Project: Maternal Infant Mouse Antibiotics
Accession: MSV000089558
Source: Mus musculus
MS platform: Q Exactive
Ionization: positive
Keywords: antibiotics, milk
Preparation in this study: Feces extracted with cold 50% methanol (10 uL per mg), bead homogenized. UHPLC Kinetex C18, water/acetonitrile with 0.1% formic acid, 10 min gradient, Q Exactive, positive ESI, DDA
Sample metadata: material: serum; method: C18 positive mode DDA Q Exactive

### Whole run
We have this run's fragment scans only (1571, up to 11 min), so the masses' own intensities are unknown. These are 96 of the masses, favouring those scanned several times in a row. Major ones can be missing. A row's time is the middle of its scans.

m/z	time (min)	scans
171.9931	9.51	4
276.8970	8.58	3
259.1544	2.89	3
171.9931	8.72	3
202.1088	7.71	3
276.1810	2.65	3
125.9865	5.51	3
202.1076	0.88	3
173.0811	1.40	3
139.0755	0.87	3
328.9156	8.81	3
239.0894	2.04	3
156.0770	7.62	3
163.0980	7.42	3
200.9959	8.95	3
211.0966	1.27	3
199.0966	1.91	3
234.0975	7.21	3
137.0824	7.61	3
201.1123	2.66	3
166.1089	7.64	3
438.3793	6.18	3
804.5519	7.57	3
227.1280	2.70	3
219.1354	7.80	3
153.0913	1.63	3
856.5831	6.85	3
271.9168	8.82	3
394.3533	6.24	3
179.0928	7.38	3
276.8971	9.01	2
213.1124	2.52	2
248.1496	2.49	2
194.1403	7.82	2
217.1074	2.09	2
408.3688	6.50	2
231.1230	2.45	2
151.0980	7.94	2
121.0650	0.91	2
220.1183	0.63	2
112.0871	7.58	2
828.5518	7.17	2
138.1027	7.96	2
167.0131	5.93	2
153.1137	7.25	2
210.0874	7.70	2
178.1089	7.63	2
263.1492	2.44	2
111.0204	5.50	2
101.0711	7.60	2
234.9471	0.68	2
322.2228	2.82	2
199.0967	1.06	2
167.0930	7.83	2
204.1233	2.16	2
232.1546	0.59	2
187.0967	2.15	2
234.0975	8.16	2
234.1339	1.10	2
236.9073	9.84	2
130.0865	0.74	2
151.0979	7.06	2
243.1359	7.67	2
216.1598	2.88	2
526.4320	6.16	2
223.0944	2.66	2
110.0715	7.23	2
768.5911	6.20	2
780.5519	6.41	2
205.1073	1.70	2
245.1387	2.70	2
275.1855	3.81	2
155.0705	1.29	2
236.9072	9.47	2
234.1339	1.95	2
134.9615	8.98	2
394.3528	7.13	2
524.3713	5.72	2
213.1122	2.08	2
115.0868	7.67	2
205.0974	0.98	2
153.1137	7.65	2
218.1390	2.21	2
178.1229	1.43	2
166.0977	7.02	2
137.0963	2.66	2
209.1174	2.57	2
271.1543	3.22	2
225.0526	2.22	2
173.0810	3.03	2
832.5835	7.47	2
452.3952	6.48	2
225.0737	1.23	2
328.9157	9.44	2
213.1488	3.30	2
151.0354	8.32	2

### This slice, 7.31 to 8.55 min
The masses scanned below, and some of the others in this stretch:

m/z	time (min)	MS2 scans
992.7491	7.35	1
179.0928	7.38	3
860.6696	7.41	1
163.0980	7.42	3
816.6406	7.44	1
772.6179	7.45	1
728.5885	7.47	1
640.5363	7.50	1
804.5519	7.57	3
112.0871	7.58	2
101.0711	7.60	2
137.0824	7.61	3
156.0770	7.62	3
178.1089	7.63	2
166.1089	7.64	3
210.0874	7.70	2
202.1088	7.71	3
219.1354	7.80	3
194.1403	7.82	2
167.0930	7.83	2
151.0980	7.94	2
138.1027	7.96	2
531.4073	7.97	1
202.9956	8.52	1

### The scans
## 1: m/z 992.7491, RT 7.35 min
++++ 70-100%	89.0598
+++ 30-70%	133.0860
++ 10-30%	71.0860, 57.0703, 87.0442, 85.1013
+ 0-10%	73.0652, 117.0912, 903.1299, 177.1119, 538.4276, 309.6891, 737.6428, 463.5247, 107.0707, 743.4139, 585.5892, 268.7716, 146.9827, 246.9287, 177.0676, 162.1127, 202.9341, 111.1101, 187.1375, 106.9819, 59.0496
[M+NH4]+ of C50H102O17; a weak lead is CCCCCCCCCCCCCCCCCCOCCOCCOCCOCCOCCOCCOCCOCCOCCOCCOCCOCCOCCOCCOCCOCCO or something close to it. Confidence 0.52.
Ranked candidates for C50H102O17 [M+NH4]+:
- CCCCCCCCCCCCCCCCCCOCCOCCOCCOCCOCCOCCOCCOCCOCCOCCOCCOCCOCCOCCOCCOCCO 40%
- CC(C)CCCCCCCCCCCCCCCOCCOCCOCCOCCOCCOCCOCCOCCOCCOCCOCCOCCOCCOCCOCCOCCO 7%
- not listed 53%
Peaks:
- 57.0703 C4H9+
- 59.0496 C3H7O+
- 71.0860 C5H11+
- 73.0652 C4H9O+
- 85.1013 C6H13+
- 87.0442 C4H7O2+
- 89.0598 C4H9O2+
- 107.0707 C4H11O3+
- 117.0912 C6H13O2+
- 133.0860 C6H13O3+
- 162.1127 C7H16NO3+
- 177.1119 C8H17O4+
- 463.5247 C33H67+

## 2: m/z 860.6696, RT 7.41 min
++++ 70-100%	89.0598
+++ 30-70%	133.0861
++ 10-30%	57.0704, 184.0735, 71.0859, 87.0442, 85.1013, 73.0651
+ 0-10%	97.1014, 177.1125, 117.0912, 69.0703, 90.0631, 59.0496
C44H94NO14+; most likely C44H90O14 as [M+NH4]+. No structure assigned. Confidence 0.83.
Ranked candidates for C44H90O14 [M+NH4]+:
- CCCCCCCCCCCCCCCCCCOCCOCCOCCOCCOCCOCCOCCOCCOCCOCCOCCOCCOCCO 51%
- not listed 49%
Peaks:
- 57.0704 C4H9+
- 59.0496 C3H7O+
- 69.0703 C5H9+
- 71.0859 C5H11+
- 73.0651 C4H9O+
- 85.1013 C6H13+
- 87.0442 C4H7O2+
- 89.0598 C4H9O2+
- 97.1014 C7H13+
- 117.0912 C6H13O2+
- 133.0861 C6H13O3+
- 177.1125 C8H17O4+

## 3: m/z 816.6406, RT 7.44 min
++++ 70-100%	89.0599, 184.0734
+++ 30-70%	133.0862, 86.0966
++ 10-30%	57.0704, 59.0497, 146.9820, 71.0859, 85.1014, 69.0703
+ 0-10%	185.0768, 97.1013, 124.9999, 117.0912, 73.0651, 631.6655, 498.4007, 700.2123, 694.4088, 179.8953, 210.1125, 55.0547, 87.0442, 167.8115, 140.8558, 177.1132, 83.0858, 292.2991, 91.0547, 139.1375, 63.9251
By mass alone: 133.0862 C6H13O3+, 117.0912 C6H13O2+, 97.1013 C7H13+, 89.0599 C4H9O2+, 87.0442 C4H7O2+, 86.0966 C5H12N+, 85.1014 C6H13+, 83.0858 C6H11+, 73.0651 C4H9O+, 71.0859 C5H11+, 69.0703 C5H9+, 59.0497 C3H7O+, 57.0704 C4H9+, 55.0547 C4H7+. Commonly read as 133.0862 (polyethylene glycol unit), 89.0599 (polyethylene glycol unit), though other structures fit.

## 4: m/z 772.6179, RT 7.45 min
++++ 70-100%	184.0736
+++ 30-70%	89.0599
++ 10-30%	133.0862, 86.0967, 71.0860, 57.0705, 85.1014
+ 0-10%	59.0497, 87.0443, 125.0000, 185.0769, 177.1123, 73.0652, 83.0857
By mass alone: 133.0862 C6H13O3+, 89.0599 C4H9O2+, 87.0443 C4H7O2+, 86.0967 C5H12N+, 85.1014 C6H13+, 73.0652 C4H9O+, 71.0860 C5H11+, 59.0497 C3H7O+. Commonly read as 133.0862 (polyethylene glycol unit), 89.0599 (polyethylene glycol unit), though other structures fit.

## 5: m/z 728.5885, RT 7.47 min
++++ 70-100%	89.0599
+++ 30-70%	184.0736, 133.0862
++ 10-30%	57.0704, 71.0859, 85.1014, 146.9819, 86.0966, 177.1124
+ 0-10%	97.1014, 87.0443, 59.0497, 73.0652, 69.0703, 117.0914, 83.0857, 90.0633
By mass alone: 133.0862 C6H13O3+, 117.0914 C6H13O2+, 97.1014 C7H13+, 89.0599 C4H9O2+, 87.0443 C4H7O2+, 86.0966 C5H12N+, 85.1014 C6H13+, 83.0857 C6H11+, 73.0652 C4H9O+, 71.0859 C5H11+, 69.0703 C5H9+, 59.0497 C3H7O+, 57.0704 C4H9+. Commonly read as 133.0862 (polyethylene glycol unit), 89.0599 (polyethylene glycol unit), though other structures fit.

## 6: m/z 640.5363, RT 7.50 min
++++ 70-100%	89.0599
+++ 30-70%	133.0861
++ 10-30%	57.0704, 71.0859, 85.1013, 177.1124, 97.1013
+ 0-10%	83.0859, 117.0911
[M+NH4]+ of C34H70O9; a weak lead is CCCCCCCCCCCCCCCCCCOCCOCCOCCOCCOCCOCCOCCOCCO or something close to it. Confidence 0.61.
Peaks:
- 57.0704 C4H9+
- 71.0859 C5H11+
- 83.0859 C6H11+
- 85.1013 C6H13+
- 97.1013 C7H13+
- 117.0911 C6H13O2+

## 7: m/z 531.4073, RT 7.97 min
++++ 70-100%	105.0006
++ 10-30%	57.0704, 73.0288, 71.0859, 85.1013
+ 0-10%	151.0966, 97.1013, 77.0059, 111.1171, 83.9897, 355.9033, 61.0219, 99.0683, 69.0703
[M+H]+ of C30H58O5S; probably CCCCCCCCCCCCOC(=O)CCSCCC(=O)OCCCCCCC(O)CCCCC or a near isomer. Confidence 0.85.
Peaks:
- 57.0704 C4H9+
- 69.0703 C5H9+
- 71.0859 C5H11+
- 73.0288 C3H5O2+
- 77.0059 C2H5OS+
- 85.1013 C6H13+
- 97.1013 C7H13+
- 105.0006 C3H5O2S+
- 111.1171 C8H15+
- 151.0966 C6H15O4+

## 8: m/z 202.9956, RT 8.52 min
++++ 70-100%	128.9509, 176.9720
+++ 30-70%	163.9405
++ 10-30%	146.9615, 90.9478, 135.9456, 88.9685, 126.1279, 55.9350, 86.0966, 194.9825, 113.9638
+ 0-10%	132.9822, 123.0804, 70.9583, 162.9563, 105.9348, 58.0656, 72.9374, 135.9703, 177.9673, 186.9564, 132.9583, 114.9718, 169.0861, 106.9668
Reads as inorganic or metal-containing ion. Confidence 0.80.

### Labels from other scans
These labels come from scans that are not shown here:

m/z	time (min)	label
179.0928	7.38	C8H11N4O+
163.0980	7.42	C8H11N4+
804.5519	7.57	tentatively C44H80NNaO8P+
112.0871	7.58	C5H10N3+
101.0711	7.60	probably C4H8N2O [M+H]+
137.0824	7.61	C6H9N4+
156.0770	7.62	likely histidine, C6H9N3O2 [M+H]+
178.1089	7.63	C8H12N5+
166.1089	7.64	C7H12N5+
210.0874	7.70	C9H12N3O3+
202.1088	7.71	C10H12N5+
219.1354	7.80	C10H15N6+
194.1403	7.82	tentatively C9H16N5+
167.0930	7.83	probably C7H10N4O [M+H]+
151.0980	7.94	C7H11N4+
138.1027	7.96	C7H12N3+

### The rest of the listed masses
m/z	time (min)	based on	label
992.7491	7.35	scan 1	tentatively CCCCCCCCCCCCCCCCCCOCCOCCOCCOCCOCCOCCOCCOCCOCCOCCOCCOCCOCCOCCOCCOCCO or an isomer, C50H102O17 [M+NH4]+, usually a lab contaminant
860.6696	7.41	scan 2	probably C44H90O14 [M+NH4]+
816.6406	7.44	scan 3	unlabelled
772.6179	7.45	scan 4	unlabelled
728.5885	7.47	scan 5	unlabelled
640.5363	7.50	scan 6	tentatively CCCCCCCCCCCCCCCCCCOCCOCCOCCOCCOCCOCCOCCOCCO or an isomer, C34H70O9 [M+NH4]+, usually a lab contaminant
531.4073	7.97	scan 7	likely CCCCCCCCCCCCOC(=O)CCSCCC(=O)OCCCCCCC(O)CCCCC or an isomer, C30H58O5S [M+H]+, usually a lab contaminant
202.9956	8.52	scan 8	probably an inorganic or metal-containing ion